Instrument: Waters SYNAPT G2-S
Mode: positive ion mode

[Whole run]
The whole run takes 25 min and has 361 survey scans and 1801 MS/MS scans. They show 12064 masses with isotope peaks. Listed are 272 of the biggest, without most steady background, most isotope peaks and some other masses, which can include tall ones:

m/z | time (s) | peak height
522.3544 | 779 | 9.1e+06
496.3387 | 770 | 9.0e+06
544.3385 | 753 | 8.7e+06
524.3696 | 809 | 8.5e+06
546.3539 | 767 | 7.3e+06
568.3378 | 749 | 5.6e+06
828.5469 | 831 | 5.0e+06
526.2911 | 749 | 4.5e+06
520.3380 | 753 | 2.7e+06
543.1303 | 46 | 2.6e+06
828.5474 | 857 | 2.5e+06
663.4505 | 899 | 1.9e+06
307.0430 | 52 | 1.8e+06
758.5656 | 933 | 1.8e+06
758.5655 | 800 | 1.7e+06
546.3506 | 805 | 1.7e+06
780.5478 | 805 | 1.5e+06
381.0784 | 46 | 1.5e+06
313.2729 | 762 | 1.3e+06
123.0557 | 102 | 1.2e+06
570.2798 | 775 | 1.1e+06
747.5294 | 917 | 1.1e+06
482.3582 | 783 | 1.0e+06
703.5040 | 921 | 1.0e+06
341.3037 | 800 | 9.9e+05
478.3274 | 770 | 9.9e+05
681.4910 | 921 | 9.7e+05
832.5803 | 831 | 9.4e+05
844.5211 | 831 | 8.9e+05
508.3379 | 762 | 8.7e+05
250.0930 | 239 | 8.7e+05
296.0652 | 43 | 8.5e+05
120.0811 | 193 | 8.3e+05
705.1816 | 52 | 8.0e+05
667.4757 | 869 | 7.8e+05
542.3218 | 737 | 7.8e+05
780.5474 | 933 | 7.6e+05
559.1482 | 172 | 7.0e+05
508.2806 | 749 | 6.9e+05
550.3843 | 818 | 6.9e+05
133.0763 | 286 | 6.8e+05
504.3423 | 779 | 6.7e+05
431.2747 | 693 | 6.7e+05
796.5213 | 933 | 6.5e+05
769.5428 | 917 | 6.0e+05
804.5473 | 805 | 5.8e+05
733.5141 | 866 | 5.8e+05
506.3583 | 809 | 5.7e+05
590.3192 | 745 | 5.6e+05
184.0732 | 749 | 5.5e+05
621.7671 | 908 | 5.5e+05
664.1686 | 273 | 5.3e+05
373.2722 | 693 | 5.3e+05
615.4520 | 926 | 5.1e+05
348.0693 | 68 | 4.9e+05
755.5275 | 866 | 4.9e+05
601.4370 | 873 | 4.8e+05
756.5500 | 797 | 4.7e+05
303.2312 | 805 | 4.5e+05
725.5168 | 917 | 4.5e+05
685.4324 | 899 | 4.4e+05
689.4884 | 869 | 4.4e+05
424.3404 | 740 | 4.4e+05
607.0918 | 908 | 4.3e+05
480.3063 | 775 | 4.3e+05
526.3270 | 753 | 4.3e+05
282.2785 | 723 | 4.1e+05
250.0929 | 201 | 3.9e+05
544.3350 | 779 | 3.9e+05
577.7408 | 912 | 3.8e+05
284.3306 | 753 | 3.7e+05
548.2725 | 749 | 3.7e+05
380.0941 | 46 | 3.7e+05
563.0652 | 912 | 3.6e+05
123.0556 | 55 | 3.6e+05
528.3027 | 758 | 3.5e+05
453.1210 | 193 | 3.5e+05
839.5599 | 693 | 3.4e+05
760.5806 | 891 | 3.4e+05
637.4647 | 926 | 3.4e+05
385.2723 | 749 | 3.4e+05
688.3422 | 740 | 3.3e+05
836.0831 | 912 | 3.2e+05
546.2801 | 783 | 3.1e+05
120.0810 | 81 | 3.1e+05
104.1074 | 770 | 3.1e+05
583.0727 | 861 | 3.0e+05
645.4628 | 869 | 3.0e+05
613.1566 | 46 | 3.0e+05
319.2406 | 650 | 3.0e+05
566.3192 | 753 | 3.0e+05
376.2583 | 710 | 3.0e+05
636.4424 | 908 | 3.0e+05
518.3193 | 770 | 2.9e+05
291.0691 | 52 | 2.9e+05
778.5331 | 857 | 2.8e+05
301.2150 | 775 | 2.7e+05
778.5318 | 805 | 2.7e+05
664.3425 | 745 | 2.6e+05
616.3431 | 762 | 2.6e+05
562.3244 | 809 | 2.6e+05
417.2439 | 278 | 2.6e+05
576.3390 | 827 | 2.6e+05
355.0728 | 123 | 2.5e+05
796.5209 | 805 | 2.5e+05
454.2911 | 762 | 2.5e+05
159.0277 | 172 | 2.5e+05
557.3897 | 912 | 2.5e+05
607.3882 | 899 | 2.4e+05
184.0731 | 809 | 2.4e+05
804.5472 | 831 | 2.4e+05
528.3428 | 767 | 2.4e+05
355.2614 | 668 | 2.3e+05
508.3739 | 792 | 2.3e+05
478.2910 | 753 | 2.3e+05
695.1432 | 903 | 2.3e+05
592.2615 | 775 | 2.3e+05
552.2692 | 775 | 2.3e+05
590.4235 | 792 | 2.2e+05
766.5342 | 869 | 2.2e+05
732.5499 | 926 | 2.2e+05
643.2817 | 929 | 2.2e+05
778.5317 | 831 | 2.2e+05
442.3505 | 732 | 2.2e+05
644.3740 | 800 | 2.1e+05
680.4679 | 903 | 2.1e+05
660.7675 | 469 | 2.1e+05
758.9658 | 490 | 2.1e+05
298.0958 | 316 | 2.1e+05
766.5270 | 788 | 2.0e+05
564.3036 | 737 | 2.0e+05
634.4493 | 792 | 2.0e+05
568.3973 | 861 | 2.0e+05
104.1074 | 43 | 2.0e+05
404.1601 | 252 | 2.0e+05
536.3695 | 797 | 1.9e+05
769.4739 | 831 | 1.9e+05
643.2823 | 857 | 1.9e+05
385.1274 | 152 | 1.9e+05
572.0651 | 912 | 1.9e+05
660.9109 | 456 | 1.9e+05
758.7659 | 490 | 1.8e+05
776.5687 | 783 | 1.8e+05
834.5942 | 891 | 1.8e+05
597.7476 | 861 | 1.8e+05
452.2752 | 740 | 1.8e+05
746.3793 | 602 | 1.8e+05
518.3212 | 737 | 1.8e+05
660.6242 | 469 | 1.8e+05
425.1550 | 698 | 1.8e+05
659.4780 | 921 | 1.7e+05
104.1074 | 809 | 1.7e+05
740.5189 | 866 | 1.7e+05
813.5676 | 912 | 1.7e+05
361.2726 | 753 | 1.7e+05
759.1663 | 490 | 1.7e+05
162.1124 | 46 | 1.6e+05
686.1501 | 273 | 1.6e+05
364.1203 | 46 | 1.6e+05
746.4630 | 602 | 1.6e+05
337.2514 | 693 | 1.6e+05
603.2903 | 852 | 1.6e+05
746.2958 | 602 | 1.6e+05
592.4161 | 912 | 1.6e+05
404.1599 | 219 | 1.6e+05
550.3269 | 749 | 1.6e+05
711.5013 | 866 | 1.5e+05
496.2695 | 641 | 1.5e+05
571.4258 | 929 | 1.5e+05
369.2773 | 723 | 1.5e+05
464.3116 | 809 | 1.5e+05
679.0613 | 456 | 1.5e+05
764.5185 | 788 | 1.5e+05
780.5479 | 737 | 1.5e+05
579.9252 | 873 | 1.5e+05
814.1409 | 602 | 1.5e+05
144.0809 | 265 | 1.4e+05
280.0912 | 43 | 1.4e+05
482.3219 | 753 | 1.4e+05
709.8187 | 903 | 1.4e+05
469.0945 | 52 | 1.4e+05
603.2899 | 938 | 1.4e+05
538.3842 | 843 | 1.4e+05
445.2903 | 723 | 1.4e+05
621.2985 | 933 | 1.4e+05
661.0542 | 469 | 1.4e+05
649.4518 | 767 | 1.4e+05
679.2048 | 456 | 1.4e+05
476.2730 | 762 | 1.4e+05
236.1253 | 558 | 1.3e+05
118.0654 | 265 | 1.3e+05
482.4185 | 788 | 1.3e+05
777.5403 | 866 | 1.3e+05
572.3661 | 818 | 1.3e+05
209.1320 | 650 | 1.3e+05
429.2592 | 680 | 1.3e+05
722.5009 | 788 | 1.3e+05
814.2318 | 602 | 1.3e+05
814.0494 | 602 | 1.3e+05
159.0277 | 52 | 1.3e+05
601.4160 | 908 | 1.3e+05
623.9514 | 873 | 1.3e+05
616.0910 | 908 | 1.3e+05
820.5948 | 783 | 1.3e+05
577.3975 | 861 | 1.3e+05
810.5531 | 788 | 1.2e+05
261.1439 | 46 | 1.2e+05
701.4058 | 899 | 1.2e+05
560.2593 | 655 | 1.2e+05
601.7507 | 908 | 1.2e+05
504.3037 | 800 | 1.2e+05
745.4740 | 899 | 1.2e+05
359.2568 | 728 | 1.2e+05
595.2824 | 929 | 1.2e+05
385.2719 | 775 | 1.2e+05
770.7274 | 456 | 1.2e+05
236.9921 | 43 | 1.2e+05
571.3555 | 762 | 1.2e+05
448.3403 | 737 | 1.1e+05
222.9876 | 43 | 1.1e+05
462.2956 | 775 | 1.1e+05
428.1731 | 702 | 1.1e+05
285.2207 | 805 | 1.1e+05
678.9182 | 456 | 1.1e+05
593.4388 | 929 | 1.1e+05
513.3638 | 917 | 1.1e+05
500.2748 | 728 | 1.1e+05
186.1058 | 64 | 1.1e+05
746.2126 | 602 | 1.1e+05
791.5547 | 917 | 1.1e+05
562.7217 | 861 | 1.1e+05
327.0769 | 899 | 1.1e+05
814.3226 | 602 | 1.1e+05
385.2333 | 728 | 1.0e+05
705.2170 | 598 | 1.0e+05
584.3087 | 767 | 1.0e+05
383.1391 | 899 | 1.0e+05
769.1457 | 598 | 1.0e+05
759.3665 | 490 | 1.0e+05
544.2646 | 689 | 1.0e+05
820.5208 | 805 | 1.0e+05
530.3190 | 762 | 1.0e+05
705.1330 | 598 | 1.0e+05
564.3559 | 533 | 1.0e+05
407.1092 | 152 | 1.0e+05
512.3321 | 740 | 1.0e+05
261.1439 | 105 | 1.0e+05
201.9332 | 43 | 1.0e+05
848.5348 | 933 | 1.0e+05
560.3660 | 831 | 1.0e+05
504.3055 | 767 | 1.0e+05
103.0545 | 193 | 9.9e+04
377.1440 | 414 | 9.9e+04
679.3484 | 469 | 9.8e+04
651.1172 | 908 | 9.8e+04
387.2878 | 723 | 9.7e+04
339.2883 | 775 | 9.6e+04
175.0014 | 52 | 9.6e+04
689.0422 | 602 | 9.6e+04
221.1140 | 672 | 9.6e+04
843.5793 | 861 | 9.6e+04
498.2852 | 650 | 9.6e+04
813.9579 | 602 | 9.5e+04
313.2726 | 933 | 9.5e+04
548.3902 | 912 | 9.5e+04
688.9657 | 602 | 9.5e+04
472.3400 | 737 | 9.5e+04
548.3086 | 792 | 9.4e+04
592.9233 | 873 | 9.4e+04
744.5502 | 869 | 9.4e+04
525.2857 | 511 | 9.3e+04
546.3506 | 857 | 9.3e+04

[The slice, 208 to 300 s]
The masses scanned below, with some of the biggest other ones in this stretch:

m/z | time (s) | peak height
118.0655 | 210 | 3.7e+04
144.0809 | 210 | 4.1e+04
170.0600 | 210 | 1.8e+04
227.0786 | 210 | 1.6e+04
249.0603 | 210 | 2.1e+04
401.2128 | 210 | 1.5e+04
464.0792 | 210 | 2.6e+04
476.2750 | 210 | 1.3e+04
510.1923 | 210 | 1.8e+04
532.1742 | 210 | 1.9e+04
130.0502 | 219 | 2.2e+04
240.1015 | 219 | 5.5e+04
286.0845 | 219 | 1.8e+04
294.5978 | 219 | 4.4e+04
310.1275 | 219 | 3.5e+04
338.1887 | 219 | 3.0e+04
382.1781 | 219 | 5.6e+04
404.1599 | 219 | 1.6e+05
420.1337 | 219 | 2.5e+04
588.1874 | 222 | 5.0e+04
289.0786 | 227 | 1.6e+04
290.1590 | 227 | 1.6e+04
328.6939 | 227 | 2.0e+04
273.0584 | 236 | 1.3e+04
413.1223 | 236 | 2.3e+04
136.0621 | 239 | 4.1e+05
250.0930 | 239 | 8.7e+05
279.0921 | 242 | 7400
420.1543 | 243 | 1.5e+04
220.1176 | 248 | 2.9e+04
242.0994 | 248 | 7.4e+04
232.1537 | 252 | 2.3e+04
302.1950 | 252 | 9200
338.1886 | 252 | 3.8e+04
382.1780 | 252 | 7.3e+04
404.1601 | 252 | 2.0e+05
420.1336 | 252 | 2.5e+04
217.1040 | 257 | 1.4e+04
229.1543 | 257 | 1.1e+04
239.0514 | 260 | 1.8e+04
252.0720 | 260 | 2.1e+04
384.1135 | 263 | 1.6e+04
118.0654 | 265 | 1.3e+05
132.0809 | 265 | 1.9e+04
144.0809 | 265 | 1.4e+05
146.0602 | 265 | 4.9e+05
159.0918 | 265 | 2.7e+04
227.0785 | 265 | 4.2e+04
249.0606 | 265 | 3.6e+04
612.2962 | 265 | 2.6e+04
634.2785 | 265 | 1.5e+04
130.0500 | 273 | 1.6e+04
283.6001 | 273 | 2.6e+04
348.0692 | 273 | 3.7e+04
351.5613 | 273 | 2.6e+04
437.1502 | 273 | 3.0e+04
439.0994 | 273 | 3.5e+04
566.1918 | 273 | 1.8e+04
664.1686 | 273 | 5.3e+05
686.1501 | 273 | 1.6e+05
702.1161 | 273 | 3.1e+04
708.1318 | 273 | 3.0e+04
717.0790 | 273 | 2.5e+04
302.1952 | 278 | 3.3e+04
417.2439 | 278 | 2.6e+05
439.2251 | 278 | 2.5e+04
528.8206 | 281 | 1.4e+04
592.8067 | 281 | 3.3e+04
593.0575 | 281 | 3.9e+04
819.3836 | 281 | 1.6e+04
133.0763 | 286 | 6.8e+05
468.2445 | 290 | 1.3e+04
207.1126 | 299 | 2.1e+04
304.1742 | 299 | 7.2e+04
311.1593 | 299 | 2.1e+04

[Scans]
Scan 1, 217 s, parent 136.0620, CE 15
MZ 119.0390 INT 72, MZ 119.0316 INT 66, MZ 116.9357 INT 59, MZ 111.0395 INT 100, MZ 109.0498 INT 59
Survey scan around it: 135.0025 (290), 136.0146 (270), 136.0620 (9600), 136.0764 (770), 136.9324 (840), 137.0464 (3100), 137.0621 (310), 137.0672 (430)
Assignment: Ion formula C5H6N5+; adduct and structure open. A better scan would help confirm this.

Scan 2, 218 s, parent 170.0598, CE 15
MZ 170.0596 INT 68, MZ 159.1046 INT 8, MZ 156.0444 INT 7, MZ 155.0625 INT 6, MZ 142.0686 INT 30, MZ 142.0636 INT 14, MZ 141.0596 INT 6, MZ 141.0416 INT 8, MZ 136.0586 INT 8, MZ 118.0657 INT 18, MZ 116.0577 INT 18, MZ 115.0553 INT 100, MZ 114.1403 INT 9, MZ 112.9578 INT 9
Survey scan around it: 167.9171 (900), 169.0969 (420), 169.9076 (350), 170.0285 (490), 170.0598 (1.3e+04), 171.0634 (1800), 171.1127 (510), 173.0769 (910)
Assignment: Best ion formula, uncertain: C11H8NO+. Confidence 0.74.
Annotated peaks: 170.0596: C11H8NO+ precursor; 156.0444: C10H6NO+ loss of CH2; 115.0553: C9H7+ loss of C2HNO

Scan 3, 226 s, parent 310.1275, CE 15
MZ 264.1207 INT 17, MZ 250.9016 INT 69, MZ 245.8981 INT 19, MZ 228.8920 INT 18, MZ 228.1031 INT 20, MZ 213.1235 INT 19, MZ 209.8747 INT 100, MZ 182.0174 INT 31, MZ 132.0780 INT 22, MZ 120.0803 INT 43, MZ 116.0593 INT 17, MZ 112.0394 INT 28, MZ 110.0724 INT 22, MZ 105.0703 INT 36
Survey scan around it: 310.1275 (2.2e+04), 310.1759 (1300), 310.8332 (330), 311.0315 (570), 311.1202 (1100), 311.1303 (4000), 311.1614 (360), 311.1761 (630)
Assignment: Best ion formula, uncertain: C15H20NO6+. A better scan would help confirm this. Much of the strong signal is not assigned to this ion.

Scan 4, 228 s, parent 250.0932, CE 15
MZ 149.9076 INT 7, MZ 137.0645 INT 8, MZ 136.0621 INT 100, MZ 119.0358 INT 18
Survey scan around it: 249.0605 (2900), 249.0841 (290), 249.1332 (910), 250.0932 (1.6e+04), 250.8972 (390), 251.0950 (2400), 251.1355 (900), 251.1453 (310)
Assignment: Best ion formula, uncertain: C10H12N5O3+. This ion alone may not settle the call. Confidence 0.87.
Annotated peaks: 136.0621: C5H6N5+; 119.0358: C5H3N4+

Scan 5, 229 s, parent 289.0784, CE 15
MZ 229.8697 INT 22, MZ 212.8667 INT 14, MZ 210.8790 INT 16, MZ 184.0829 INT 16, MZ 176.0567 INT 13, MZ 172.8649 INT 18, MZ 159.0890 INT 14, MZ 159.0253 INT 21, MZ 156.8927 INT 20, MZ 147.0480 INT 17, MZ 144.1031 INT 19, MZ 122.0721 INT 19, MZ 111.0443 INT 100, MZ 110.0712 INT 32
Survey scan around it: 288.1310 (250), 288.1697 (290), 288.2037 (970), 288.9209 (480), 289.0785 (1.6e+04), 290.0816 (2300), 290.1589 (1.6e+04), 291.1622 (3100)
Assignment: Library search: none. Formula: undetermined.

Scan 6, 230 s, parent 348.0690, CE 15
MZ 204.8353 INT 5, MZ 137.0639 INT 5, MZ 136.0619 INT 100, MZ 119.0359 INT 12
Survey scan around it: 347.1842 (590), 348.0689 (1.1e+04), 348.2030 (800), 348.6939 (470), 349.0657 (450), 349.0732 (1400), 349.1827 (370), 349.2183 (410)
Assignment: C10H15N5O7P+; most likely C10H14N5O7P as [M+H]+. No structure assigned. Confidence 0.78.
Annotated peaks: 136.0619: C5H6N5+; 119.0359: C5H3N4+

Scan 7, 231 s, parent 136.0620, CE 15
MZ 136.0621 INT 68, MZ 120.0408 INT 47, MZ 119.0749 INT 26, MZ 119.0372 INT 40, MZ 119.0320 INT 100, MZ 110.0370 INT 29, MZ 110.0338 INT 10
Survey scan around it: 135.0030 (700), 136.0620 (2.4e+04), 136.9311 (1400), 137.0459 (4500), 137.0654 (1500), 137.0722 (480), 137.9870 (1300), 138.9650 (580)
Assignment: Ion formula C5H6N5+; adduct and structure open. A better scan would help confirm this.

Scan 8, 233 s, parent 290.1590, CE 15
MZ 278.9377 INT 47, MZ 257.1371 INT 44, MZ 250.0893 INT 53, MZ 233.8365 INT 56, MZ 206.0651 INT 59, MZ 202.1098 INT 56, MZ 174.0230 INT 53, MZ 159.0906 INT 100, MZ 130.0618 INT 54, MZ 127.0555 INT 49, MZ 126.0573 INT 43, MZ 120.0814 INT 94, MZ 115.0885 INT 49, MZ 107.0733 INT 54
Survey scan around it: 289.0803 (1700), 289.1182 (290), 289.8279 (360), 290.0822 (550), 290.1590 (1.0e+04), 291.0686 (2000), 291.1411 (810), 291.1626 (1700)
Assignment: Ion formula C13H24NO6+; adduct and structure open. A better scan would help confirm this. Much of the strong signal is not assigned to this ion.

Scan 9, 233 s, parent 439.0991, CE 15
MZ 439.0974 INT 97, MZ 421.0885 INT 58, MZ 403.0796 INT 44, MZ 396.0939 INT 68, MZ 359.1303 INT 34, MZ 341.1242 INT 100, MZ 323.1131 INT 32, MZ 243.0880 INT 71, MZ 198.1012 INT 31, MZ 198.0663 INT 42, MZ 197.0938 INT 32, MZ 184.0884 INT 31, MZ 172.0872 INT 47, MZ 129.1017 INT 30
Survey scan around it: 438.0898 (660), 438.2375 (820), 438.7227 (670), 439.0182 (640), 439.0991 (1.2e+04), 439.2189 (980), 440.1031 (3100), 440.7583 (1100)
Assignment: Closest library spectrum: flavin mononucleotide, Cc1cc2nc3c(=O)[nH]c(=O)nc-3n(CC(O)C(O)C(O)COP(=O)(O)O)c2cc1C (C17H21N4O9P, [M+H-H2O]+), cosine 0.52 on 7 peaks; too weak to name it. Formula: undetermined. Precursor loses 2 H2O to 403.0796, HNCO to 396.0939, H3PO4 to 341.1242.

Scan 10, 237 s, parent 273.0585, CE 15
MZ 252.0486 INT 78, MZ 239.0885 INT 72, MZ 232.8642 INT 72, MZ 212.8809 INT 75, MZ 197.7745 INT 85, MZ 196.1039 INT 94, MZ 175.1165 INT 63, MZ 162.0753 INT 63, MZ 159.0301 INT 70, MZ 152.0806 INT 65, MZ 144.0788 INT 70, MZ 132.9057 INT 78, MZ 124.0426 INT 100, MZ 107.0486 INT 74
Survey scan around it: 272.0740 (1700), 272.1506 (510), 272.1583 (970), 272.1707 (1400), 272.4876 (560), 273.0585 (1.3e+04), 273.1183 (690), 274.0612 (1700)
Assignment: Ion formula C10H10N4NaO4+; adduct and structure open. This ion alone may not settle the call. Much of the strong signal is not assigned to this ion.

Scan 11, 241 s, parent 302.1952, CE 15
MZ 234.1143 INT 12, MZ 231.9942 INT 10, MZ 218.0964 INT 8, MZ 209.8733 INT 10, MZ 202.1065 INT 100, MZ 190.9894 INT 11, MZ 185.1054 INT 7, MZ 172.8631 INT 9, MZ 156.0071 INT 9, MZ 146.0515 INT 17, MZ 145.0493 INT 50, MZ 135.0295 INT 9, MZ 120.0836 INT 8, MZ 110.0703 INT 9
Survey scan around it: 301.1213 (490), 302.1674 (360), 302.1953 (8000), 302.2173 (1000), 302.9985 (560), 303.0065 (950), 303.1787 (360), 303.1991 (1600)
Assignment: Best ion formula, uncertain: C15H28NO5+. Confidence 0.52.
Annotated peaks: 202.1065: C9H16NO4+; 145.0493: C6H9O4+; 135.0295: C4H7O5+

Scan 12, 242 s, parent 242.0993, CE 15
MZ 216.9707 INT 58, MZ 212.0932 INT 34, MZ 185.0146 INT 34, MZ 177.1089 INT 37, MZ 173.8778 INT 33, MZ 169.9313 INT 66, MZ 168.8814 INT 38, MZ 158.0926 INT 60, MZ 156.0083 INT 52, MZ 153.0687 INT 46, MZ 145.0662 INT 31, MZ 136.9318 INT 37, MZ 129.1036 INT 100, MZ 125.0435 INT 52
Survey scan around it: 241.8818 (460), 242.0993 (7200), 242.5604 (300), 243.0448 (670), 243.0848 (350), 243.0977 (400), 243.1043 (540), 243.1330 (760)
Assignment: Best ion formula, uncertain: C9H17NNaO5+. This ion alone may not settle the call. Much of the strong signal is not assigned to this ion.

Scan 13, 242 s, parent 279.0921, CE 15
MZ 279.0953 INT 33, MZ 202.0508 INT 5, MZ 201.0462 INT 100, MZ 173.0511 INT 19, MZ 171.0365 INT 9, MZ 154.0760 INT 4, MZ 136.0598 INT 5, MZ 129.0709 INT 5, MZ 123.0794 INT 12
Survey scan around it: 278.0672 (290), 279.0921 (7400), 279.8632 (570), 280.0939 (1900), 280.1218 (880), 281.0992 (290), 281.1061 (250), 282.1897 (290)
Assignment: [M+H]+ of C18H15OP; best candidate, uncertain: Triphenylphosphine oxide, O=P(c1ccccc1)(c1ccccc1)c1ccccc1. A better scan would help confirm this. Confidence 0.69.
Candidates for C18H15OP [M+H]+, with the chance of each: Triphenylphosphine oxide, O=P(c1ccccc1)(c1ccccc1)c1ccccc1: 0.69; something else: 0.31
Annotated peaks: 279.0953: C18H16OP+ precursor; 201.0462: C12H10OP+ loss of C6H6

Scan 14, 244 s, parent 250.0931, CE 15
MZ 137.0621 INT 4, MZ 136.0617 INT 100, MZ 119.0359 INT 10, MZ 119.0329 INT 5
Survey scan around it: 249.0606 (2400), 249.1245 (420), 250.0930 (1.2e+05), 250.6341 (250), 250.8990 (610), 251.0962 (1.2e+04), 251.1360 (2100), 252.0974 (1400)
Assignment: Best ion formula, uncertain: C10H12N5O3+. This ion alone may not settle the call. Confidence 0.80.
Annotated peaks: 136.0617: C5H6N5+; 119.0359: C5H3N4+

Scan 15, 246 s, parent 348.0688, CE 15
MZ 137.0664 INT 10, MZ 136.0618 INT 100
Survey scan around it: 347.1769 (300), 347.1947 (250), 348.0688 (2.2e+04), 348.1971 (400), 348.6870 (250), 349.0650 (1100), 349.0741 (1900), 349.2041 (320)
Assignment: Likely adenosine 5'-monophosphate, Nc1ncnc2c1ncn2C1OC(COP(=O)(O)O)C(O)C1O or a close isomer (C10H14N5O7P, [M+H]+). Confidence 0.84.
Candidates for C10H14N5O7P [M+H]+, with the chance of each: adenosine 5'-monophosphate, Nc1ncnc2c1ncn2C1OC(COP(=O)(O)O)C(O)C1O: 0.28; 3'-AMP, Nc1ncnc2c1ncn2C1OC(CO)C(OP(=O)(O)O)C1O: 0.05; 2'-Adenylic acid, Nc1ncnc2c1ncn2C1OC(CO)C(O)C1OP(=O)(O)O: 0.04; something else: 0.63
Annotated peaks: 136.0618: C5H6N5+

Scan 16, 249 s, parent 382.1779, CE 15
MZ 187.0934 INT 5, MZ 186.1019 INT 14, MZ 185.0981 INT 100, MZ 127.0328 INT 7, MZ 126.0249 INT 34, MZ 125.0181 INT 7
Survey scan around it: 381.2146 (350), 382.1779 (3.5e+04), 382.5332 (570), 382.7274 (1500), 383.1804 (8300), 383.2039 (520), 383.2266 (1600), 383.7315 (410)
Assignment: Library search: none. Candidate ion formulas, none certain: C18H28N3O4S+ 0.41.

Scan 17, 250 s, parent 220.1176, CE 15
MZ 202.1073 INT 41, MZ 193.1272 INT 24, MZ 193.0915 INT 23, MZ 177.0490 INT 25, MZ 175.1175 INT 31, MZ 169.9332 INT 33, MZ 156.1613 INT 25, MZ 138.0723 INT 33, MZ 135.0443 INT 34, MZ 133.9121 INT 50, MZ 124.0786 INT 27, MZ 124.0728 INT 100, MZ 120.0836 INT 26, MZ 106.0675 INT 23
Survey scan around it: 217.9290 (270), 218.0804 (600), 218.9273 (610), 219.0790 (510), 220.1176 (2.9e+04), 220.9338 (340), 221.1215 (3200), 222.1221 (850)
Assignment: Best ion formula, uncertain: C9H18NO5+. A better scan would help confirm this. Much of the strong signal is not assigned to this ion.

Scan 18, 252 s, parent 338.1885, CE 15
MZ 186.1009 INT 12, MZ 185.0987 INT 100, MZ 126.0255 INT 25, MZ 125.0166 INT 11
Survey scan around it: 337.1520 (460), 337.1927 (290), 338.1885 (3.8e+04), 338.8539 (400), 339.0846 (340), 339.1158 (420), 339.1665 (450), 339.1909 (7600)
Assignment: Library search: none. Candidate ion formulas, none certain: C17H28N3O2S+ 0.26.

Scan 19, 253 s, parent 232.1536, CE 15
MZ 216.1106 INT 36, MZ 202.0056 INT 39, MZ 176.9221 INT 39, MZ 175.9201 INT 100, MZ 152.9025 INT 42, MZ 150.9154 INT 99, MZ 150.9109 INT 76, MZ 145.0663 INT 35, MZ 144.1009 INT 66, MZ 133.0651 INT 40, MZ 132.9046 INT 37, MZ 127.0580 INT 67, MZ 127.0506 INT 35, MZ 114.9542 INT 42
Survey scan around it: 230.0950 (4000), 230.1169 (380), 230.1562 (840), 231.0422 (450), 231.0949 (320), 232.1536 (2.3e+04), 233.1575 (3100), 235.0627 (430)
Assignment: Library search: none. Formula: undetermined.

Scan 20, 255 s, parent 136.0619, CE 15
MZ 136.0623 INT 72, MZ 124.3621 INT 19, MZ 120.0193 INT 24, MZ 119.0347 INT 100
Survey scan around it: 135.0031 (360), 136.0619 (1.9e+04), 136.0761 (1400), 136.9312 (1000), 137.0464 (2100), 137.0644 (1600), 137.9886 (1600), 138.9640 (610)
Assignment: Ion formula C5H6N5+; adduct and structure open. A better scan would help confirm this. Confidence 0.94.
Annotated peaks: 136.0623: C5H6N5+ precursor; 119.0347: C5H3N4+ loss of NH3

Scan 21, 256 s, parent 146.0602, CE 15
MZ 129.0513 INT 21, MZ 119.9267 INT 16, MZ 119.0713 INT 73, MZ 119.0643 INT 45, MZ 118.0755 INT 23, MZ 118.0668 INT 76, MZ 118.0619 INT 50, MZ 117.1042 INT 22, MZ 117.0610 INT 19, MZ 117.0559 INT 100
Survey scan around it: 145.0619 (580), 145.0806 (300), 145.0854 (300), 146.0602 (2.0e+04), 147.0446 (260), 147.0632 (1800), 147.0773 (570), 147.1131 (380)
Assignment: Ion formula C9H8NO+; adduct and structure open. A better scan would help confirm this.

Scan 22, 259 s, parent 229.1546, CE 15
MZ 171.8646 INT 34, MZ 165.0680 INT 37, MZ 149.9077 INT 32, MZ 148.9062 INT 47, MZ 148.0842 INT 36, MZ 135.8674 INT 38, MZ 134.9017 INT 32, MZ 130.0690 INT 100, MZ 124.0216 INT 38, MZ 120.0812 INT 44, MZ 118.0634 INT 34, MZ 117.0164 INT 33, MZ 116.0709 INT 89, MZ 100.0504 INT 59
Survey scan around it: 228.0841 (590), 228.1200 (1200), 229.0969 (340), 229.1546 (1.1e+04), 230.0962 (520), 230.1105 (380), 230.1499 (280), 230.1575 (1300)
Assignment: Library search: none. Formula: undetermined. By mass alone: 116.0709 C5H10NO2+.

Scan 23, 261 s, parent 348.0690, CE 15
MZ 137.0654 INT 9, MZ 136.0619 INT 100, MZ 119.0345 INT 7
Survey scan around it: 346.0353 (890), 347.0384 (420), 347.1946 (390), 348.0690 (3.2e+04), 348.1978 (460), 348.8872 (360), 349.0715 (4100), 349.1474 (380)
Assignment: Likely adenosine 5'-monophosphate, Nc1ncnc2c1ncn2C1OC(COP(=O)(O)O)C(O)C1O or a close isomer (C10H14N5O7P, [M+H]+). Confidence 0.84.
Candidates for C10H14N5O7P [M+H]+, with the chance of each: adenosine 5'-monophosphate, Nc1ncnc2c1ncn2C1OC(COP(=O)(O)O)C(O)C1O: 0.29; 3'-AMP, Nc1ncnc2c1ncn2C1OC(CO)C(OP(=O)(O)O)C1O: 0.05; 2'-Adenylic acid, Nc1ncnc2c1ncn2C1OC(CO)C(O)C1OP(=O)(O)O: 0.04; something else: 0.62
Annotated peaks: 136.0619: C5H6N5+

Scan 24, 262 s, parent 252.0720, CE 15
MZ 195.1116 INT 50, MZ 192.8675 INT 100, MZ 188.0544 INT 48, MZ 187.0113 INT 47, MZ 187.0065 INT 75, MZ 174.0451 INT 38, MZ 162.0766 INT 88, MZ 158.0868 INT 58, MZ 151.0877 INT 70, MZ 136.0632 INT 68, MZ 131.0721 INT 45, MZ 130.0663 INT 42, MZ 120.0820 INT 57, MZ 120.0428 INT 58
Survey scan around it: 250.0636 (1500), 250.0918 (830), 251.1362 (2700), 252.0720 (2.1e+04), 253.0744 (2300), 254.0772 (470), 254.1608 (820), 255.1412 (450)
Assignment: Best ion formula, uncertain: C9H10N5O4+. A better scan would help confirm this. Much of the strong signal is not assigned to this ion.

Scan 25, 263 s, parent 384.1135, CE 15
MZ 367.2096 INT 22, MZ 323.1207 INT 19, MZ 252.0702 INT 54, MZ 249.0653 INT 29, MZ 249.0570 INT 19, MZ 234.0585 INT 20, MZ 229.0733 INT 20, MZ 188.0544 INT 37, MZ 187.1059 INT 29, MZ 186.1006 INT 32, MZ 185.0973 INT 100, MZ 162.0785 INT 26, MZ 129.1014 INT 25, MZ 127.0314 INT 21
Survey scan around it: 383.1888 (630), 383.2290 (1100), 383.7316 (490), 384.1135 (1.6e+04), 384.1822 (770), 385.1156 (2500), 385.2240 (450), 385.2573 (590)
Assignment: Likely S-N6-succinyladenosine, O=C(O)CC(Nc1ncnc2c1ncn2C1OC(CO)C(O)C1O)C(=O)O (C14H17N5O8, [M+H]+). A better scan would help confirm this. Confidence 0.87.
Candidates for C14H17N5O8 [M+H]+, with the chance of each: S-N6-succinyladenosine, O=C(O)CC(Nc1ncnc2c1ncn2C1OC(CO)C(O)C1O)C(=O)O: 0.87; something else: 0.13
Annotated peaks: 249.0653: C13H7N5O+•; 234.0585: C6H10N4O6+•; 229.0733: C11H9N4O2+; 188.0544: C5H8N4O4+•; 162.0785: C7H8N5+

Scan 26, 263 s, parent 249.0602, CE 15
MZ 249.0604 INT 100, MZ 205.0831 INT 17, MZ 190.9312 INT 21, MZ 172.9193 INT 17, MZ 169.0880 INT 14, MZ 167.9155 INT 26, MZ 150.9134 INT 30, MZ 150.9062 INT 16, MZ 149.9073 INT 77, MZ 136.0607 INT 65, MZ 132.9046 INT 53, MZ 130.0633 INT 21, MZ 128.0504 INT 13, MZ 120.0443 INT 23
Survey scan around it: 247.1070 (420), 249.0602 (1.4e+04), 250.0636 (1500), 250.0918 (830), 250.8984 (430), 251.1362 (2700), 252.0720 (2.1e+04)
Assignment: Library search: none. Formula: undetermined.

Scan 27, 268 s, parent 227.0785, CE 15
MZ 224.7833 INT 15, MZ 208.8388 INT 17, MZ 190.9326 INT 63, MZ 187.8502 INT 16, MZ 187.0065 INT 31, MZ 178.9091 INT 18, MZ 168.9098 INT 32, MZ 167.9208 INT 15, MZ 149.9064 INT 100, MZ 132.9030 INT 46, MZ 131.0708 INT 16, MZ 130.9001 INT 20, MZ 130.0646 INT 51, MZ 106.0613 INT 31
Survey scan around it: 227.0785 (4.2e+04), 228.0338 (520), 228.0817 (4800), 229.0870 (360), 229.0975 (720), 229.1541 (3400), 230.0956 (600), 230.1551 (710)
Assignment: Best ion formula, uncertain: C11H12N2NaO2+. This ion alone may not settle the call. Much of the strong signal is not assigned to this ion.

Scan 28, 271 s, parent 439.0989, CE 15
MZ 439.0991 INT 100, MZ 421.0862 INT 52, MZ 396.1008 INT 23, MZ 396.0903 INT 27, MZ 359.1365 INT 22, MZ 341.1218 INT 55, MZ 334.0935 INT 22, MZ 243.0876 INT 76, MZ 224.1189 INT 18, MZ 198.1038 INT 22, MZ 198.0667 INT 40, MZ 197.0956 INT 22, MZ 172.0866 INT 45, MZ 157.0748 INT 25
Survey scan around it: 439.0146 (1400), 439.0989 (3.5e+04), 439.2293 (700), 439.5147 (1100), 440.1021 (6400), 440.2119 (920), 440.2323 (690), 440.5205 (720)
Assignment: C17H20N4O8P+; most likely C17H19N4O8P as [M+H]+. No structure assigned.

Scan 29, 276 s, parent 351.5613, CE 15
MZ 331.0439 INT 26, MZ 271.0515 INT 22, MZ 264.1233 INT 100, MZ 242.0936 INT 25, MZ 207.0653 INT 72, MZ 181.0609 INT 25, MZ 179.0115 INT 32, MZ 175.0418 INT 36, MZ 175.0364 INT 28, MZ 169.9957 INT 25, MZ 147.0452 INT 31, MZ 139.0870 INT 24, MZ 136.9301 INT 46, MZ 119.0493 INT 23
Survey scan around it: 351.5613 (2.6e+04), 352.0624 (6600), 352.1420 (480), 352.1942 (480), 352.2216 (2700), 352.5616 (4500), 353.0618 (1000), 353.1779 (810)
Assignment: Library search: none. Formula: undetermined. By mass alone: 139.0870 C7H11N2O+.

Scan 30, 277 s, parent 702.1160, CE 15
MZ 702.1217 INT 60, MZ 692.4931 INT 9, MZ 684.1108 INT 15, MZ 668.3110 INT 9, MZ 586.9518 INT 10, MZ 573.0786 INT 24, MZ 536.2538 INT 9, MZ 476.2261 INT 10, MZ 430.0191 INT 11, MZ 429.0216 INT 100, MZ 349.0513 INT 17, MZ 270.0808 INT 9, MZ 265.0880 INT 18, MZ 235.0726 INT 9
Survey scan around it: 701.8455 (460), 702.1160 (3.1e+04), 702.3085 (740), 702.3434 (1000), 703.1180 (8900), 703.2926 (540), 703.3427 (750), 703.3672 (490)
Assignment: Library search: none. Formula: undetermined. Precursor loses H2O to 684.1108, C5H7NO3 to 573.0786.

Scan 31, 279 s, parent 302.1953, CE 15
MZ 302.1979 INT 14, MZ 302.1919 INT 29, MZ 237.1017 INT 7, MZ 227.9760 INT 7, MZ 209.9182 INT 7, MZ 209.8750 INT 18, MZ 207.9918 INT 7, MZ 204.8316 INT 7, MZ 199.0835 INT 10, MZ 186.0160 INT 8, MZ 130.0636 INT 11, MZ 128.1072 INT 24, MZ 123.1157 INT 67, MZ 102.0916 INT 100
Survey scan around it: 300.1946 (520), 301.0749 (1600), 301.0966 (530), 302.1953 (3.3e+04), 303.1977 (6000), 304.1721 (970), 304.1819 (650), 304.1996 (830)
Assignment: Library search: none. Formula: undetermined. By mass alone: 102.0916 C5H12NO+.

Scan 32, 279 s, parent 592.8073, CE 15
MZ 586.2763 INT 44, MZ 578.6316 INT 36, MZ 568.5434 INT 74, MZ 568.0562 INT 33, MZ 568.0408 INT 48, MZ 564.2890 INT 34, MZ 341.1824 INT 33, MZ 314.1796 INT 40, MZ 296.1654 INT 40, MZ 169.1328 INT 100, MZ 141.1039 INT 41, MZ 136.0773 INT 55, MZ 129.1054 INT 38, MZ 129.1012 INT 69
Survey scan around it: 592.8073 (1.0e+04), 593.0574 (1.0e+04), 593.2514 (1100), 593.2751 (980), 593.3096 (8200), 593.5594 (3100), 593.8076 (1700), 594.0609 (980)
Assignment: Reads as multiply charged ion. This ion alone may not settle the call. Confidence 0.90. The spectrum may be mixed.

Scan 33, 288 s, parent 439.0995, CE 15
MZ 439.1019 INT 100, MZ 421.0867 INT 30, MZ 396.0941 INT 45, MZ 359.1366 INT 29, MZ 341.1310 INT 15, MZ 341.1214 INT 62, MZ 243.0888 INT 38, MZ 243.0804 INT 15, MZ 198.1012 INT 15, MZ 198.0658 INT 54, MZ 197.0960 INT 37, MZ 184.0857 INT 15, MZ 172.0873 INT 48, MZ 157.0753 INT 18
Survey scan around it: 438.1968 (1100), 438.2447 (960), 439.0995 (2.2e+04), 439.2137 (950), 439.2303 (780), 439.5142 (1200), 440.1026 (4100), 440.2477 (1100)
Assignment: C17H20N4O8P+; most likely C17H19N4O8P as [M+H]+. No structure assigned. Confidence 0.91.
Annotated peaks: 439.1019: C17H20N4O8P+ precursor; 396.0941: C16H19N3O7P+ loss of HNCO; 359.1366: C17H19N4O5+ loss of HPO3; 198.0658: C11H8N3O+; 172.0873: C10H10N3+; 157.0753: C10H9N2+

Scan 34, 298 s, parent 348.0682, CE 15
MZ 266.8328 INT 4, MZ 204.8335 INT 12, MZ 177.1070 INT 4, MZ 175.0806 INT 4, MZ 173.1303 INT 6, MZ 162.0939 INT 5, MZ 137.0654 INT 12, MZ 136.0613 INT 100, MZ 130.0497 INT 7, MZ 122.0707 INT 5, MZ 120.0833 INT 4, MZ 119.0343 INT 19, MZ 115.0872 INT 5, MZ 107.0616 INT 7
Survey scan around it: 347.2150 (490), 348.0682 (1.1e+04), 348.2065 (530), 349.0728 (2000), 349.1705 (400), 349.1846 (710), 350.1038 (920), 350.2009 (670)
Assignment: C10H15N5O7P+; most likely C10H14N5O7P as [M+H]+. No structure assigned. Confidence 0.77.
Annotated peaks: 130.0497: C5H8NO3+; 122.0707: C6H8N3+; 119.0343: C4H7O4+; 115.0872: C5H11N2O+

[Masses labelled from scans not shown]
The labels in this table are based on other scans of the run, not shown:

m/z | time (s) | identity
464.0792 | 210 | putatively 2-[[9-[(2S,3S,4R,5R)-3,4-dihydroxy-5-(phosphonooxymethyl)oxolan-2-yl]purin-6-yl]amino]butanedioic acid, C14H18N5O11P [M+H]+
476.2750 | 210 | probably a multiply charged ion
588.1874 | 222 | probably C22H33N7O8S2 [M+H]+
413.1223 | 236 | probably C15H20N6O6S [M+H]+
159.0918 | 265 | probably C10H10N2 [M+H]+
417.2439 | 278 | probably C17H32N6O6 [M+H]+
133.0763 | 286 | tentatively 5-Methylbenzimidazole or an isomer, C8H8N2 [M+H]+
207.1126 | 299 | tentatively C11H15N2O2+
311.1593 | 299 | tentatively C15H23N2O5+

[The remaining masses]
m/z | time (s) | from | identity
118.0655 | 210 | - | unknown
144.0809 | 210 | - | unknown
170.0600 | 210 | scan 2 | tentatively C11H8NO+
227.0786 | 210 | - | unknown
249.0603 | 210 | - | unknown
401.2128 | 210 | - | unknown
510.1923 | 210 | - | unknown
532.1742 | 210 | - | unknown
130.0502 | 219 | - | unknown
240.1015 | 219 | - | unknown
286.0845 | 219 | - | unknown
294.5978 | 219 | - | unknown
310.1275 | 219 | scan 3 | tentatively C15H20NO6+ (the spectrum may be mixed)
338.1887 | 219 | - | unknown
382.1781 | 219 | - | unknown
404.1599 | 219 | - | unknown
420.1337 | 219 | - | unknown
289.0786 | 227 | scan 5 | unknown
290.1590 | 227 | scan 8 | probably C13H24NO6+ (the spectrum may be mixed)
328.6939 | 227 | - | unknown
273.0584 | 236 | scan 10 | probably C10H10N4NaO4+ (the spectrum may be mixed)
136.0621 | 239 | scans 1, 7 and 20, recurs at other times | probably C5H6N5+ (perhaps background, or a peak's tail)
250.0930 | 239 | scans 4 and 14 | tentatively C10H12N5O3+
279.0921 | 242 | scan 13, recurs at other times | tentatively Triphenylphosphine oxide, C18H15OP [M+H]+, usually a lab contaminant (perhaps background, or a peak's tail)
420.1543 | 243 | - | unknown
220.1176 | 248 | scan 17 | tentatively C9H18NO5+ (the spectrum may be mixed)
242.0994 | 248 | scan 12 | tentatively C9H17NNaO5+ (the spectrum may be mixed)
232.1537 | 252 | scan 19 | unknown
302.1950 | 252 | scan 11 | tentatively C15H28NO5+
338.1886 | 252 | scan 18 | unknown
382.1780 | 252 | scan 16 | unknown
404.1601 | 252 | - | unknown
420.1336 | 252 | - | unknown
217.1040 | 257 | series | likely an ethoxylated polymer, in a series 44.026 Da apart in neutral mass
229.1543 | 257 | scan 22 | unknown
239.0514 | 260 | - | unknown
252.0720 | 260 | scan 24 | tentatively C9H10N5O4+ (the spectrum may be mixed)
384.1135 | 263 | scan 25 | likely S-N6-succinyladenosine, C14H17N5O8 [M+H]+
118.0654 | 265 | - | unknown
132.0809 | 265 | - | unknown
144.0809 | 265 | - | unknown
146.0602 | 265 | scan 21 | probably C9H8NO+
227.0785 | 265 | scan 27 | tentatively C11H12N2NaO2+ (the spectrum may be mixed)
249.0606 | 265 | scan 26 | unknown
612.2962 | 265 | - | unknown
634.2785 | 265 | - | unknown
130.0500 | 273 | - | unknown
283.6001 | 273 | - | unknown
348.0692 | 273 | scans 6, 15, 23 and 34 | likely adenosine 5'-monophosphate or an isomer, C10H14N5O7P [M+H]+
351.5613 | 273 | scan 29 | unknown
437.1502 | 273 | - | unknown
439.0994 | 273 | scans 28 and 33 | probably C17H19N4O8P [M+H]+
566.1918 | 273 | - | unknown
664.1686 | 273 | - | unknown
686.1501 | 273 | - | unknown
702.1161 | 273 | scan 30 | unknown
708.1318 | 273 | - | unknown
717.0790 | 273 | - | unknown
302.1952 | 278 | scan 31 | unknown
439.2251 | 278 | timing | probably [M+Na]+ of the molecule that gives 417.2439 (C17H32N6O6)
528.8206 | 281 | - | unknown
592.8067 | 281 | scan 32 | probably a multiply charged ion
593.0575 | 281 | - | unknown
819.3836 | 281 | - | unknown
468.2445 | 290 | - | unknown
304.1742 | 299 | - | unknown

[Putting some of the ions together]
- At 278 s, 2 masses probably come from one molecule, C17H32N6O6: 417.2439 [M+H]+ and 439.2251 [M+Na]+.